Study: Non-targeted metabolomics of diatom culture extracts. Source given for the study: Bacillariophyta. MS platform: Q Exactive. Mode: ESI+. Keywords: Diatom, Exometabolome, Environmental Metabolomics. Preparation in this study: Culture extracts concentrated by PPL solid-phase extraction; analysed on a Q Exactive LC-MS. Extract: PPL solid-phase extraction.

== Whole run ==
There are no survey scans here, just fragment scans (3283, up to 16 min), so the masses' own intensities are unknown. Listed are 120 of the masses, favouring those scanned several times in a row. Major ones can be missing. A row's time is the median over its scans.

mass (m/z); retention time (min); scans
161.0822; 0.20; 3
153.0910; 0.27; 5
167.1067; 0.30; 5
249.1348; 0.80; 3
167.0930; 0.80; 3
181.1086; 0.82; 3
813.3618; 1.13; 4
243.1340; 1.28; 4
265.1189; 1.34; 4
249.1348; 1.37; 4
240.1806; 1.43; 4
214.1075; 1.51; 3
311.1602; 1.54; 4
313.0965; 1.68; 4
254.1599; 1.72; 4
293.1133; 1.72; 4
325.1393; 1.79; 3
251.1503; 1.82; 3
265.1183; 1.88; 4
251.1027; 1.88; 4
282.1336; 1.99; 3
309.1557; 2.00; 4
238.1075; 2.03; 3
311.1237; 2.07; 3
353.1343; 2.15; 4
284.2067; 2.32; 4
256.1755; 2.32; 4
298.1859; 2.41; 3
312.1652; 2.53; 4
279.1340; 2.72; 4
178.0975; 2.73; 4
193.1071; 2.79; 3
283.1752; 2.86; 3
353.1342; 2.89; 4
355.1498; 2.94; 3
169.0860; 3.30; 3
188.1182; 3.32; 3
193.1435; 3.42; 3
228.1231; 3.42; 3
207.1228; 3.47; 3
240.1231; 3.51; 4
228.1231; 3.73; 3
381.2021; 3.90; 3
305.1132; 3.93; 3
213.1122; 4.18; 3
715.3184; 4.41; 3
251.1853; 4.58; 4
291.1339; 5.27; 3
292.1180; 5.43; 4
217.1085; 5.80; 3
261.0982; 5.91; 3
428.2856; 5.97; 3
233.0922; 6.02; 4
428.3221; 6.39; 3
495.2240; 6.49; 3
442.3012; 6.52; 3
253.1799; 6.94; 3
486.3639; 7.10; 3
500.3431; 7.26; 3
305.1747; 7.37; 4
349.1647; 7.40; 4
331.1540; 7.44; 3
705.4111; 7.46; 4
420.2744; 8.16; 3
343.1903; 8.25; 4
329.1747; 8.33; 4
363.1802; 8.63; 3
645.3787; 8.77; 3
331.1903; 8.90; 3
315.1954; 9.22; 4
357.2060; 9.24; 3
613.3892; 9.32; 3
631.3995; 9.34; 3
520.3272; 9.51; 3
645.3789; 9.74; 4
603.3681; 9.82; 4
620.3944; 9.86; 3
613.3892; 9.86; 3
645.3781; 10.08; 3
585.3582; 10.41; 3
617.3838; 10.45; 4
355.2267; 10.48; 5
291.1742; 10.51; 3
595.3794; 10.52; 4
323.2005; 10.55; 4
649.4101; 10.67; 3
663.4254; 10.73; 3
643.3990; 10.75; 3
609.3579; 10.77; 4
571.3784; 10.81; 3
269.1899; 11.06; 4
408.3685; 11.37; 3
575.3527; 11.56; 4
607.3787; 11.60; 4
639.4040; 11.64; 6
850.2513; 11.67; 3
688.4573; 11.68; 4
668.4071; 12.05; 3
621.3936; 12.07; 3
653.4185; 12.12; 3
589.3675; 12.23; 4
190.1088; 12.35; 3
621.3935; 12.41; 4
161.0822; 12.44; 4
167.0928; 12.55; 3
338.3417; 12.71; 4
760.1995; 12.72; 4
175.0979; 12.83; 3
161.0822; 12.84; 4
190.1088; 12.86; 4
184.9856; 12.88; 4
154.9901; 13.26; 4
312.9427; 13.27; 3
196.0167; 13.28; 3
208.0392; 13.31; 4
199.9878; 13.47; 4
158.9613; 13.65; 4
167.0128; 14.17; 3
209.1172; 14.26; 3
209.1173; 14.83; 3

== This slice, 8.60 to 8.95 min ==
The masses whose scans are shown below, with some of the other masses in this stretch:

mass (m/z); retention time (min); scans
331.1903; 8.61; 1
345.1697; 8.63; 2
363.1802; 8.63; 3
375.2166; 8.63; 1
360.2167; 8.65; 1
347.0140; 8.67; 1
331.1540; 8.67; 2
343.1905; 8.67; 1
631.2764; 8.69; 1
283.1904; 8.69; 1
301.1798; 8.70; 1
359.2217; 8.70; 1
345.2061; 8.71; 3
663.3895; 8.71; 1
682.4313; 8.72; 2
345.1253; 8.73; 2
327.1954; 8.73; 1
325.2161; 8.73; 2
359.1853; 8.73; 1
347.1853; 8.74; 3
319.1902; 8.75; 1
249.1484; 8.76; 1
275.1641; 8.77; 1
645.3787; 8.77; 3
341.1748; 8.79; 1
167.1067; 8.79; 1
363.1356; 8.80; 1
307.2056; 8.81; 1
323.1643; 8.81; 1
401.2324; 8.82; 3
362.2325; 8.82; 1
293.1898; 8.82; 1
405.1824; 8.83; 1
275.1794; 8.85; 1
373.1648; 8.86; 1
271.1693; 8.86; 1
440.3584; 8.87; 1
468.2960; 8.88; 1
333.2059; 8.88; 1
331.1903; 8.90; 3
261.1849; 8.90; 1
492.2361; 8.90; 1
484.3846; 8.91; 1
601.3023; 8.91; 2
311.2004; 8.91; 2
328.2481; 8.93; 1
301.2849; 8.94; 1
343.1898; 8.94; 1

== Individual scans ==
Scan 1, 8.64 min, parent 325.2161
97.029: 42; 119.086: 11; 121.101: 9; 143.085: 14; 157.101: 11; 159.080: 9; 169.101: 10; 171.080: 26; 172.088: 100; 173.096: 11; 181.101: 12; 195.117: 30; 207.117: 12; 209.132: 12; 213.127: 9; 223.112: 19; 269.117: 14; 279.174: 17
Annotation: Ion formula probably C22H29O2+.
Peak assignments: m/z 97.029 C5H5O2+; m/z 119.086 C9H11+; m/z 143.085 C11H11+; m/z 157.101 C12H13+; m/z 159.080 C11H11O+; m/z 169.101 C13H13+; m/z 171.080 C12H11O+; m/z 172.088 C12H12O+•; m/z 173.096 C12H13O+; m/z 181.101 C14H13+; m/z 195.117 C15H15+; m/z 207.117 C16H15+; m/z 209.132 C16H17+; m/z 213.127 C15H17O+; m/z 223.112 C16H15O+; m/z 279.174 C20H23O+

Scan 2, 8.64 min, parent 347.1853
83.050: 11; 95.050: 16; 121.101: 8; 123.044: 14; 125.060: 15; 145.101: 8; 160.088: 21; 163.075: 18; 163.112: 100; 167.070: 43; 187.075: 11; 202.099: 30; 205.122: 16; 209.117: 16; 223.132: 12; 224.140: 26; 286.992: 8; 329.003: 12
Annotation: Ion formula C20H27O5+; adduct and structure open.
Peak assignments: m/z 83.050 C5H7O+; m/z 95.050 C6H7O+; m/z 123.044 C7H7O2+; m/z 125.060 C7H9O2+; m/z 160.088 C11H12O+•; m/z 163.075 C10H11O2+; m/z 163.112 C11H15O+; m/z 167.070 C9H11O3+; m/z 187.075 C12H11O2+; m/z 202.099 C13H14O2+•; m/z 205.122 C13H17O2+; m/z 209.117 C12H17O3+; m/z 223.132 C13H19O3+; m/z 224.140 C13H20O3+•

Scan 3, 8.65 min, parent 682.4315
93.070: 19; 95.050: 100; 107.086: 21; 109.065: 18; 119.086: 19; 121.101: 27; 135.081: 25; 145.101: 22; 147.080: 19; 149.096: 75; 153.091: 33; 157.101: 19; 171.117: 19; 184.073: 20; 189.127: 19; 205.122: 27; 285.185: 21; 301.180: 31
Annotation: Ion formula probably C40H60NO8+.
Peak assignments: m/z 93.070 C7H9+; m/z 95.050 C6H7O+; m/z 107.086 C8H11+; m/z 109.065 C7H9O+; m/z 119.086 C9H11+; m/z 147.080 C10H11O+; m/z 153.091 C9H13O2+; m/z 157.101 C12H13+; m/z 171.117 C13H15+; m/z 189.127 C13H17O+; m/z 205.122 C13H17O2+; m/z 285.185 C19H25O2+; m/z 301.180 C19H25O3+

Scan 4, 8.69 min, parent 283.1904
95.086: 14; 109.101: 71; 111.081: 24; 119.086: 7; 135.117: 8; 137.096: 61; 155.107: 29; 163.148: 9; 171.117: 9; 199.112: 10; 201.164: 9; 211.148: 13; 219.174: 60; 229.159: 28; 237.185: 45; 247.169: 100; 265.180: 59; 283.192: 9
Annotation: Ion formula C16H27O4+; adduct and structure open.
Peak assignments: m/z 95.086 C7H11+; m/z 109.101 C8H13+; m/z 111.081 C7H11O+; m/z 119.086 C9H11+; m/z 135.117 C10H15+; m/z 137.096 C9H13O+; m/z 155.107 C9H15O2+; m/z 163.148 C12H19+; m/z 171.117 C13H15+; m/z 199.112 C14H15O+; m/z 201.164 C15H21+; m/z 211.148 C16H19+; m/z 219.174 C15H23O+; m/z 229.159 C16H21O+; m/z 237.185 C15H25O2+; m/z 247.169 C16H23O2+; m/z 265.180 C16H25O3+; m/z 283.192 C16H27O4+ precursor

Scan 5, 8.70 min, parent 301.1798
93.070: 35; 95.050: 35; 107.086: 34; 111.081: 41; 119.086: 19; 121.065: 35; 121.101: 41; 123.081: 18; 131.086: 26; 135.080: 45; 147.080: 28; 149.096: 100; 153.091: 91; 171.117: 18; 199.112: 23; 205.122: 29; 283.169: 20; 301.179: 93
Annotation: Ion formula C19H25O3+; adduct and structure open.
Peak assignments: m/z 93.070 C7H9+; m/z 95.050 C6H7O+; m/z 107.086 C8H11+; m/z 111.081 C7H11O+; m/z 119.086 C9H11+; m/z 121.065 C8H9O+; m/z 131.086 C10H11+; m/z 147.080 C10H11O+; m/z 153.091 C9H13O2+; m/z 171.117 C13H15+; m/z 199.112 C14H15O+; m/z 205.122 C13H17O2+; m/z 283.169 C19H23O2+; m/z 301.179 C19H25O3+ precursor

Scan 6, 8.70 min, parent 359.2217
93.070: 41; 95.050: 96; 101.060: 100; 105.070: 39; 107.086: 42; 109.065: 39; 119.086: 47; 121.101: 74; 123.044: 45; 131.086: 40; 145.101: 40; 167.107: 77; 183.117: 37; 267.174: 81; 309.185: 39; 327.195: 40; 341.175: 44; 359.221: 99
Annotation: Ion formula C22H31O4+; adduct and structure open.
Peak assignments: m/z 93.070 C7H9+; m/z 95.050 C6H7O+; m/z 101.060 C5H9O2+; m/z 105.070 C8H9+; m/z 107.086 C8H11+; m/z 109.065 C7H9O+; m/z 119.086 C9H11+; m/z 123.044 C7H7O2+; m/z 131.086 C10H11+; m/z 167.107 C10H15O2+; m/z 183.117 C14H15+; m/z 267.174 C19H23O+; m/z 309.185 C21H25O2+; m/z 359.221 C22H31O4+ precursor

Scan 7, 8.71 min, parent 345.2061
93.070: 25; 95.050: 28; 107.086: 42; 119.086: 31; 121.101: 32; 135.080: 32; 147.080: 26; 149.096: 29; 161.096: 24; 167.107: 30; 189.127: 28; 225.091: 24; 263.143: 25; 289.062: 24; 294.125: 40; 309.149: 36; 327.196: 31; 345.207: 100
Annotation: Ion formula C21H29O4+; adduct and structure open.
Peak assignments: m/z 93.070 C7H9+; m/z 95.050 C6H7O+; m/z 107.086 C8H11+; m/z 119.086 C9H11+; m/z 147.080 C10H11O+; m/z 161.096 C11H13O+; m/z 167.107 C10H15O2+; m/z 189.127 C13H17O+; m/z 263.143 C19H19O+; m/z 327.196 C21H27O3+; m/z 345.207 C21H29O4+ precursor

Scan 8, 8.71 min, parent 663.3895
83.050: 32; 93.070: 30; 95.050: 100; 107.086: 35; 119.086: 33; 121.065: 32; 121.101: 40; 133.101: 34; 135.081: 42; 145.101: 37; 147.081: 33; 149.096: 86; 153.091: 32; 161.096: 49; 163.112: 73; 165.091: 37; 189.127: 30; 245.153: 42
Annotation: Candidate ion formulas, none certain: C40H55O8+ 0.77. Top candidate: [M+H]+ of C40H54O8. Assuming C40H55O8+: fragment formulas: 245.153 C16H21O2+, 189.127 C13H17O+, 165.091 C10H13O2+, 163.112 C11H15O+, 161.096 C11H13O+, 153.091 C9H13O2+, 147.081 C10H11O+, 121.065 C8H9O+, 119.086 C9H11+, 107.086 C8H11+, 95.050 C6H7O+, 93.070 C7H9+, 83.050 C5H7O+.

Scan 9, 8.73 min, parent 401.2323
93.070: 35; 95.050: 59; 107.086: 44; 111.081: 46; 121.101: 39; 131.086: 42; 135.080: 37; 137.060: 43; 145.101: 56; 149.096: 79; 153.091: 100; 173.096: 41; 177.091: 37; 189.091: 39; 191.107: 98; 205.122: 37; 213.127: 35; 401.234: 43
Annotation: Likely formula C24H32O5 ([M+H]+, ion C24H33O5+).
Peak assignments: m/z 93.070 C7H9+; m/z 95.050 C6H7O+; m/z 107.086 C8H11+; m/z 111.081 C7H11O+; m/z 131.086 C10H11+; m/z 137.060 C8H9O2+; m/z 153.091 C9H13O2+; m/z 173.096 C12H13O+; m/z 177.091 C11H13O2+; m/z 189.091 C12H13O2+; m/z 191.107 C12H15O2+; m/z 205.122 C13H17O2+; m/z 213.127 C15H17O+; m/z 401.234 C24H33O5+ precursor

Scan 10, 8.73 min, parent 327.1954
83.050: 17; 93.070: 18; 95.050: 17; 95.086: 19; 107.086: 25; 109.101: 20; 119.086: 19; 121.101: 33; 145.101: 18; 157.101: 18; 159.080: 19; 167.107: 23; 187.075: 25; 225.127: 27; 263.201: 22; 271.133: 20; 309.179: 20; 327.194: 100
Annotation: Ion formula C21H27O3+; adduct and structure open.
Peak assignments: m/z 83.050 C5H7O+; m/z 93.070 C7H9+; m/z 95.050 C6H7O+; m/z 95.086 C7H11+; m/z 107.086 C8H11+; m/z 109.101 C8H13+; m/z 119.086 C9H11+; m/z 157.101 C12H13+; m/z 159.080 C11H11O+; m/z 167.107 C10H15O2+; m/z 187.075 C12H11O2+; m/z 225.127 C16H17O+; m/z 271.133 C17H19O3+; m/z 327.194 C21H27O3+ precursor

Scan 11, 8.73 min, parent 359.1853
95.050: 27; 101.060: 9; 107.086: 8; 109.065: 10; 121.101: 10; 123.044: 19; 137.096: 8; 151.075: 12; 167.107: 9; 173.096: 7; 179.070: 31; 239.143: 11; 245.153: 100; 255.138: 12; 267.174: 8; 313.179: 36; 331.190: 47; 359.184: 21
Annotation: Ion formula C21H27O5+; adduct and structure open.
Peak assignments: m/z 95.050 C6H7O+; m/z 101.060 C5H9O2+; m/z 107.086 C8H11+; m/z 109.065 C7H9O+; m/z 123.044 C7H7O2+; m/z 137.096 C9H13O+; m/z 151.075 C9H11O2+; m/z 167.107 C10H15O2+; m/z 173.096 C12H13O+; m/z 179.070 C10H11O3+; m/z 239.143 C17H19O+; m/z 245.153 C16H21O2+; m/z 255.138 C17H19O2+; m/z 267.174 C19H23O+; m/z 313.179 C20H25O3+; m/z 331.190 C20H27O4+; m/z 359.184 C21H27O5+ precursor

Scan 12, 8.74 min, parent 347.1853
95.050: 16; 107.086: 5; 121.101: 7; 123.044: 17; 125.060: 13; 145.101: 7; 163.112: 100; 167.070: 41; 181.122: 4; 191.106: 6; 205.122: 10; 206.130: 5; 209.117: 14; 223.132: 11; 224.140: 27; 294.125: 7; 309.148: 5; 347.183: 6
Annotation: Ion formula C20H27O5+; adduct and structure open.
Peak assignments: m/z 95.050 C6H7O+; m/z 107.086 C8H11+; m/z 123.044 C7H7O2+; m/z 125.060 C7H9O2+; m/z 163.112 C11H15O+; m/z 167.070 C9H11O3+; m/z 181.122 C11H17O2+; m/z 191.106 C12H15O2+; m/z 205.122 C13H17O2+; m/z 209.117 C12H17O3+; m/z 224.140 C13H20O3+•; m/z 347.183 C20H27O5+ precursor

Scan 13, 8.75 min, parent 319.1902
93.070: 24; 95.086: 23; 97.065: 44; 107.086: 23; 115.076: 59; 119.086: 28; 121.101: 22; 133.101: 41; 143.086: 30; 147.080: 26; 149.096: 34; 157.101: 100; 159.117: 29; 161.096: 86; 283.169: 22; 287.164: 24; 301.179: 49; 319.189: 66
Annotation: Ion formula C19H27O4+; adduct and structure open.
Peak assignments: m/z 93.070 C7H9+; m/z 95.086 C7H11+; m/z 97.065 C6H9O+; m/z 107.086 C8H11+; m/z 115.076 C6H11O2+; m/z 119.086 C9H11+; m/z 143.086 C11H11+; m/z 147.080 C10H11O+; m/z 157.101 C12H13+; m/z 159.117 C12H15+; m/z 161.096 C11H13O+; m/z 283.169 C19H23O2+; m/z 287.164 C18H23O3+; m/z 301.179 C19H25O3+; m/z 319.189 C19H27O4+ precursor

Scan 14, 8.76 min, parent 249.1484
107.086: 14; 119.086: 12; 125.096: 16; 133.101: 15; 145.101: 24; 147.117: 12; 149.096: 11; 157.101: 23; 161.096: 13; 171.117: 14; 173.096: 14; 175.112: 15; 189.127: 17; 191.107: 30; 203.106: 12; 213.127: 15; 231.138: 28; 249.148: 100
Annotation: Ion formula C15H21O3+; adduct and structure open. Possibly formed in the source.
Peak assignments: m/z 107.086 C8H11+; m/z 119.086 C9H11+; m/z 125.096 C8H13O+; m/z 147.117 C11H15+; m/z 157.101 C12H13+; m/z 161.096 C11H13O+; m/z 171.117 C13H15+; m/z 173.096 C12H13O+; m/z 175.112 C12H15O+; m/z 189.127 C13H17O+; m/z 191.107 C12H15O2+; m/z 203.106 C13H15O2+; m/z 213.127 C15H17O+; m/z 231.138 C15H19O2+; m/z 249.148 C15H21O3+ precursor

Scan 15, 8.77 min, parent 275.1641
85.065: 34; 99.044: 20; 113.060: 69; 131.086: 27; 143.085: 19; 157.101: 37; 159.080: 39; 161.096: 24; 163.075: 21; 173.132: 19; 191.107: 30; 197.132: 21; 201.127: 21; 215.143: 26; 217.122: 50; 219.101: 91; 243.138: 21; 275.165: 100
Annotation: Ion formula C17H23O3+; adduct and structure open.
Peak assignments: m/z 85.065 C5H9O+; m/z 99.044 C5H7O2+; m/z 113.060 C6H9O2+; m/z 131.086 C10H11+; m/z 143.085 C11H11+; m/z 157.101 C12H13+; m/z 159.080 C11H11O+; m/z 161.096 C11H13O+; m/z 163.075 C10H11O2+; m/z 173.132 C13H17+; m/z 191.107 C12H15O2+; m/z 197.132 C15H17+; m/z 201.127 C14H17O+; m/z 215.143 C15H19O+; m/z 217.122 C14H17O2+; m/z 219.101 C13H15O3+; m/z 243.138 C16H19O2+; m/z 275.165 C17H23O3+ precursor

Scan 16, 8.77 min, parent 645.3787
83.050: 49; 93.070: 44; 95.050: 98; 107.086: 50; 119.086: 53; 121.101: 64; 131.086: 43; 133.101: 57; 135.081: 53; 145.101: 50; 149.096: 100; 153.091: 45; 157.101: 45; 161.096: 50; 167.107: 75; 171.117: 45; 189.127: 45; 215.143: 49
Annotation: Ion formula probably C40H53O7+.
Peak assignments: m/z 83.050 C5H7O+; m/z 93.070 C7H9+; m/z 95.050 C6H7O+; m/z 107.086 C8H11+; m/z 119.086 C9H11+; m/z 131.086 C10H11+; m/z 153.091 C9H13O2+; m/z 157.101 C12H13+; m/z 161.096 C11H13O+; m/z 167.107 C10H15O2+; m/z 171.117 C13H15+; m/z 189.127 C13H17O+; m/z 215.143 C15H19O+

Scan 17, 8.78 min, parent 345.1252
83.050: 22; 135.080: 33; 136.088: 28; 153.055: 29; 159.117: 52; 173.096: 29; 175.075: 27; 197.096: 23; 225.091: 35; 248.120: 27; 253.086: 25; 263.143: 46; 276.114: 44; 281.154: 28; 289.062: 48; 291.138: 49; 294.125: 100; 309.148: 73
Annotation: Neutral losses: HCl to 309.148, C4H8 to 289.062. Low-mass fragments fit 159.117 C12H15+, 153.055 C8H9O3+, 83.050 C5H7O+. Candidate ion formulas, none certain: C20H22ClO3+ 0.26.

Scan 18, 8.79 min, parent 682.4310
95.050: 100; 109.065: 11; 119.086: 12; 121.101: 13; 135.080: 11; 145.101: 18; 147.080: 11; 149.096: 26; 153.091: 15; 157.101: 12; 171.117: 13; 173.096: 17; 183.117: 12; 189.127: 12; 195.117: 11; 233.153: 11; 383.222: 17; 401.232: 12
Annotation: Ion formula probably C40H60NO8+.
Peak assignments: m/z 95.050 C6H7O+; m/z 109.065 C7H9O+; m/z 119.086 C9H11+; m/z 147.080 C10H11O+; m/z 153.091 C9H13O2+; m/z 157.101 C12H13+; m/z 171.117 C13H15+; m/z 173.096 C12H13O+; m/z 183.117 C14H15+; m/z 189.127 C13H17O+; m/z 195.117 C15H15+; m/z 233.153 C15H21O2+; m/z 383.222 C24H31O4+; m/z 401.232 C24H33O5+

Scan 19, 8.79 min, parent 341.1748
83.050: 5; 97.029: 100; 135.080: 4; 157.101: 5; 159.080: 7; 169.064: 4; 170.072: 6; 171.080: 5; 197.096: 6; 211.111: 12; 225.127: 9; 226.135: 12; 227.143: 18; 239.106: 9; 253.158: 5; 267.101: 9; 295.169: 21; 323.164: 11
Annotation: Ion formula C21H25O4+; adduct and structure open.
Peak assignments: m/z 83.050 C5H7O+; m/z 97.029 C5H5O2+; m/z 157.101 C12H13+; m/z 159.080 C11H11O+; m/z 171.080 C12H11O+; m/z 197.096 C14H13O+; m/z 211.111 C15H15O+; m/z 225.127 C16H17O+; m/z 226.135 C16H18O+•; m/z 227.143 C16H19O+; m/z 239.106 C16H15O2+; m/z 253.158 C18H21O+; m/z 267.101 C17H15O3+; m/z 295.169 C20H23O2+; m/z 323.164 C21H23O3+

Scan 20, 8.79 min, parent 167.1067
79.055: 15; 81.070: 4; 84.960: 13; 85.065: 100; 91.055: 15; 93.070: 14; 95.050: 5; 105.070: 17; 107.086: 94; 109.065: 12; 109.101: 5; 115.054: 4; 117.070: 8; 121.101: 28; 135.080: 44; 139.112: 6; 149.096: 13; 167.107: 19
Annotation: Ion formula C10H15O2+; adduct and structure open. Possibly formed in the source.
Peak assignments: m/z 79.055 C6H7+; m/z 85.065 C5H9O+; m/z 91.055 C7H7+; m/z 93.070 C7H9+; m/z 95.050 C6H7O+; m/z 105.070 C8H9+; m/z 107.086 C8H11+; m/z 109.065 C7H9O+; m/z 109.101 C8H13+; m/z 117.070 C9H9+; m/z 139.112 C9H15O+; m/z 167.107 C10H15O2+ precursor

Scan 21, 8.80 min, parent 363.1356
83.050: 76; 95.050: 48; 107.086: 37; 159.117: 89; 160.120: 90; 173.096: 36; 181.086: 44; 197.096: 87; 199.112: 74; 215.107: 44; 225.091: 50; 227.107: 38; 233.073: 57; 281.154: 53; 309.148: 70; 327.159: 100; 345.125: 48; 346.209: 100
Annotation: Likely calcium adduct ion: CaC17H25NO5+.

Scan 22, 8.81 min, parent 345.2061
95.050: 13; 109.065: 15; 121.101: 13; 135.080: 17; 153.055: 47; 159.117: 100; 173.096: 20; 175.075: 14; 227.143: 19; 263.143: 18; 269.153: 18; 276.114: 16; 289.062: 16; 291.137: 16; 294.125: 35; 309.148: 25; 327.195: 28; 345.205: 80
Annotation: [M+H]+ of C21H28O4; best candidate, uncertain: Formebolone, CC12C=C(C=O)C(=O)C=C1CCC1C2C(O)CC2(C)C1CCC2(C)O.
Peak assignments: m/z 95.050 C6H7O+; m/z 109.065 C7H9O+; m/z 153.055 C8H9O3+; m/z 159.117 C12H15+; m/z 173.096 C12H13O+; m/z 175.075 C11H11O2+; m/z 227.143 C16H19O+; m/z 263.143 C19H19O+; m/z 269.153 C18H21O2+; m/z 327.195 C21H27O3+; m/z 345.205 C21H29O4+ precursor
Structure candidates for C21H28O4 [M+H]+, most likely first: Formebolone, CC12C=C(C=O)C(=O)C=C1CCC1C2C(O)CC2(C)C1CCC2(C)O 0.62; Cc1occc1C1(C)CCC2C(CC=C3CC(O)C(O)CC32C)C1=O 0.03; something else 0.35

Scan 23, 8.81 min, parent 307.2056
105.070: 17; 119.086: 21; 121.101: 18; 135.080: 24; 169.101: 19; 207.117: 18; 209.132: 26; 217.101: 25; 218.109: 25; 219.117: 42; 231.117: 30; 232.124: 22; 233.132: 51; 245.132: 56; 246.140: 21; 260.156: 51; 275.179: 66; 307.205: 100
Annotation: Ion formula probably C22H27O+.
Peak assignments: m/z 105.070 C8H9+; m/z 119.086 C9H11+; m/z 169.101 C13H13+; m/z 207.117 C16H15+; m/z 209.132 C16H17+; m/z 218.109 C17H14+•; m/z 219.117 C17H15+; m/z 232.124 C18H16+•; m/z 233.132 C18H17+; m/z 245.132 C19H17+; m/z 246.140 C19H18+•; m/z 260.156 C20H20+•; m/z 275.179 C21H23+; m/z 307.205 C22H27O+ precursor

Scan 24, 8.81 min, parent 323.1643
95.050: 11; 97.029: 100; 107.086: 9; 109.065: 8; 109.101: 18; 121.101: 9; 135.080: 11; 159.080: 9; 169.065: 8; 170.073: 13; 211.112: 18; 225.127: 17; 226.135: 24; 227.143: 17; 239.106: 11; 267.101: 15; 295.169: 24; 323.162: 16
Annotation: Ion formula probably C21H23O3+.
Peak assignments: m/z 95.050 C6H7O+; m/z 97.029 C5H5O2+; m/z 107.086 C8H11+; m/z 109.065 C7H9O+; m/z 109.101 C8H13+; m/z 159.080 C11H11O+; m/z 169.065 C12H9O+; m/z 170.073 C12H10O+•; m/z 211.112 C15H15O+; m/z 225.127 C16H17O+; m/z 226.135 C16H18O+•; m/z 227.143 C16H19O+; m/z 239.106 C16H15O2+; m/z 267.101 C17H15O3+; m/z 295.169 C20H23O2+; m/z 323.162 C21H23O3+ precursor

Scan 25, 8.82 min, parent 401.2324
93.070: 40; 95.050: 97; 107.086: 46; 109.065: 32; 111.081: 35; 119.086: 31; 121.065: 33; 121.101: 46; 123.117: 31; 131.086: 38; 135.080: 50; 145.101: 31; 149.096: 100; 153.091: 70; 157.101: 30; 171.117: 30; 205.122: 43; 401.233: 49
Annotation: Likely formula C24H32O5 ([M+H]+, ion C24H33O5+).
Peak assignments: m/z 93.070 C7H9+; m/z 95.050 C6H7O+; m/z 107.086 C8H11+; m/z 109.065 C7H9O+; m/z 111.081 C7H11O+; m/z 119.086 C9H11+; m/z 121.065 C8H9O+; m/z 123.117 C9H15+; m/z 131.086 C10H11+; m/z 153.091 C9H13O2+; m/z 157.101 C12H13+; m/z 171.117 C13H15+; m/z 205.122 C13H17O2+; m/z 401.233 C24H33O5+ precursor

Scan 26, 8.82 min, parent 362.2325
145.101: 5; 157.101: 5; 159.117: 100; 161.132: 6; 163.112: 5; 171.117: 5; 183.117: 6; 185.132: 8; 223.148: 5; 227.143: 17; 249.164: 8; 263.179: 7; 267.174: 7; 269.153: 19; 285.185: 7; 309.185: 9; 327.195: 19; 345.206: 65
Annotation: Likely formula C21H28O4 ([M+NH4]+, ion C21H32NO4+).
Peak assignments: m/z 157.101 C12H13+; m/z 159.117 C12H15+; m/z 161.132 C12H17+; m/z 163.112 C11H15O+; m/z 171.117 C13H15+; m/z 183.117 C14H15+; m/z 185.132 C14H17+; m/z 227.143 C16H19O+; m/z 249.164 C19H21+; m/z 263.179 C20H23+; m/z 267.174 C19H23O+; m/z 269.153 C18H21O2+; m/z 285.185 C19H25O2+; m/z 309.185 C21H25O2+; m/z 327.195 C21H27O3+; m/z 345.206 C21H29O4+

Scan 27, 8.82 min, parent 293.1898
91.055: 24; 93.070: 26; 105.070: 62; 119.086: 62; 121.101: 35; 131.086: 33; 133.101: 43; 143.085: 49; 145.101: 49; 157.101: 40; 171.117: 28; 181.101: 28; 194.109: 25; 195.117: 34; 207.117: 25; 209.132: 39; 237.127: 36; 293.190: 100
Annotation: Ion formula probably C21H25O+.
Peak assignments: m/z 91.055 C7H7+; m/z 93.070 C7H9+; m/z 105.070 C8H9+; m/z 119.086 C9H11+; m/z 131.086 C10H11+; m/z 143.085 C11H11+; m/z 157.101 C12H13+; m/z 171.117 C13H15+; m/z 181.101 C14H13+; m/z 194.109 C15H14+•; m/z 195.117 C15H15+; m/z 207.117 C16H15+; m/z 209.132 C16H17+; m/z 237.127 C17H17O+; m/z 293.190 C21H25O+ precursor

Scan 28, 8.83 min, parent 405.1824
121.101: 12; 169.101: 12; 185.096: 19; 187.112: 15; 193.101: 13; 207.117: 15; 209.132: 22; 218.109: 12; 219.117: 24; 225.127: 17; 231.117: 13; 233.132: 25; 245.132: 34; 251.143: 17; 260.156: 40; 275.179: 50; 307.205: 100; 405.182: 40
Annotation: Likely calcium adduct ion: CaC17H34N2O4Cl+.

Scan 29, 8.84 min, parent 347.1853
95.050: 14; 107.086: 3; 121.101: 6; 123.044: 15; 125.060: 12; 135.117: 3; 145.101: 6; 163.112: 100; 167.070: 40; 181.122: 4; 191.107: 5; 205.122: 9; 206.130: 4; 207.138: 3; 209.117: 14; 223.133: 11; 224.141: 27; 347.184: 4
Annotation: Ion formula C20H27O5+; adduct and structure open.
Peak assignments: m/z 95.050 C6H7O+; m/z 123.044 C7H7O2+; m/z 125.060 C7H9O2+; m/z 163.112 C11H15O+; m/z 167.070 C9H11O3+; m/z 191.107 C12H15O2+; m/z 205.122 C13H17O2+; m/z 209.117 C12H17O3+; m/z 223.133 C13H19O3+; m/z 224.141 C13H20O3+•; m/z 347.184 C20H27O5+ precursor

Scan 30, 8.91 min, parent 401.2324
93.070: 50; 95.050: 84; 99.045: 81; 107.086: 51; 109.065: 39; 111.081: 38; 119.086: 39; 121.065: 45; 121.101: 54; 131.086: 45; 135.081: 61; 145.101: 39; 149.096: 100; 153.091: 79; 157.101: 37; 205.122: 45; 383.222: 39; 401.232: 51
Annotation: Ion formula C24H33O5+; adduct and structure open.
Peak assignments: m/z 93.070 C7H9+; m/z 95.050 C6H7O+; m/z 99.045 C5H7O2+; m/z 107.086 C8H11+; m/z 109.065 C7H9O+; m/z 111.081 C7H11O+; m/z 119.086 C9H11+; m/z 121.065 C8H9O+; m/z 131.086 C10H11+; m/z 153.091 C9H13O2+; m/z 157.101 C12H13+; m/z 205.122 C13H17O2+; m/z 383.222 C24H31O4+; m/z 401.232 C24H33O5+ precursor

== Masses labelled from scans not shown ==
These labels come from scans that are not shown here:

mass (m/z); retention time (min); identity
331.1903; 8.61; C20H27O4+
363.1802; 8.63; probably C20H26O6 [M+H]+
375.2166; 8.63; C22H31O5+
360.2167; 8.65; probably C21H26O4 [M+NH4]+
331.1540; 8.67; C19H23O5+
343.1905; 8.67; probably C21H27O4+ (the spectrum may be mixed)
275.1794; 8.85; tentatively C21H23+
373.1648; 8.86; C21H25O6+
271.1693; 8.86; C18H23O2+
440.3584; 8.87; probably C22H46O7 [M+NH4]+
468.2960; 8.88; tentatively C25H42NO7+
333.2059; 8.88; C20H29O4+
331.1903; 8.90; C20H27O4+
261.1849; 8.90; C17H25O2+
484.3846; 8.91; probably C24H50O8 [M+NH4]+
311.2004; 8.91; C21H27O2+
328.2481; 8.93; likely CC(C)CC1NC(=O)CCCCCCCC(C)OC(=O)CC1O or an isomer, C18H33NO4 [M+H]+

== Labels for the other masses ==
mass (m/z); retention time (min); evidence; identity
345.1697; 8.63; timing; probably [M+H-H2O]+ of the molecule that gives 363.1802 (C20H26O6)
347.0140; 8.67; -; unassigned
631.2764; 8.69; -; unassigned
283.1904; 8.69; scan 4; C16H27O4+
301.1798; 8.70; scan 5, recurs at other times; C19H25O3+ (perhaps background, or a peak's tail)
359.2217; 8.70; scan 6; C22H31O4+
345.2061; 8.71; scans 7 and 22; tentatively Formebolone, C21H28O4 [M+H]+
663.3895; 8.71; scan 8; unassigned
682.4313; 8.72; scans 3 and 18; tentatively C40H60NO8+
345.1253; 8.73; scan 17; unassigned
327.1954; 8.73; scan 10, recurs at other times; C21H27O3+ (perhaps background, or a peak's tail)
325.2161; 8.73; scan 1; tentatively C22H29O2+
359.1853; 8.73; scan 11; C21H27O5+
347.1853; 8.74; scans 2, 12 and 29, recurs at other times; C20H27O5+ (perhaps background, or a peak's tail)
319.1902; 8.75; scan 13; C19H27O4+
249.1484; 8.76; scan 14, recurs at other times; probably C15H21O3+ (perhaps background, or a peak's tail)
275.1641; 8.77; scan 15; C17H23O3+
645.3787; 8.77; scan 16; tentatively C40H53O7+
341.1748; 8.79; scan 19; C21H25O4+
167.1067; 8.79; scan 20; C10H15O2+
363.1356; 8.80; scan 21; probably a calcium adduct ion
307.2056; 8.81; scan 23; tentatively C22H27O+
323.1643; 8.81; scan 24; tentatively C21H23O3+
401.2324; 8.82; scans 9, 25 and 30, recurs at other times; probably C24H32O5 [M+H]+ (perhaps background, or a peak's tail)
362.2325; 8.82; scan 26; probably C21H28O4 [M+NH4]+
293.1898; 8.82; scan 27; tentatively C21H25O+
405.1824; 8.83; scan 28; probably a calcium adduct ion
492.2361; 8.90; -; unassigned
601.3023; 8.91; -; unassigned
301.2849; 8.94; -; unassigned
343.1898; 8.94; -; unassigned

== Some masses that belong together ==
- At 8.63 min, 2 masses probably come from one molecule, C20H26O6: 363.1802 [M+H]+ and 345.1697 [M+H-H2O]+.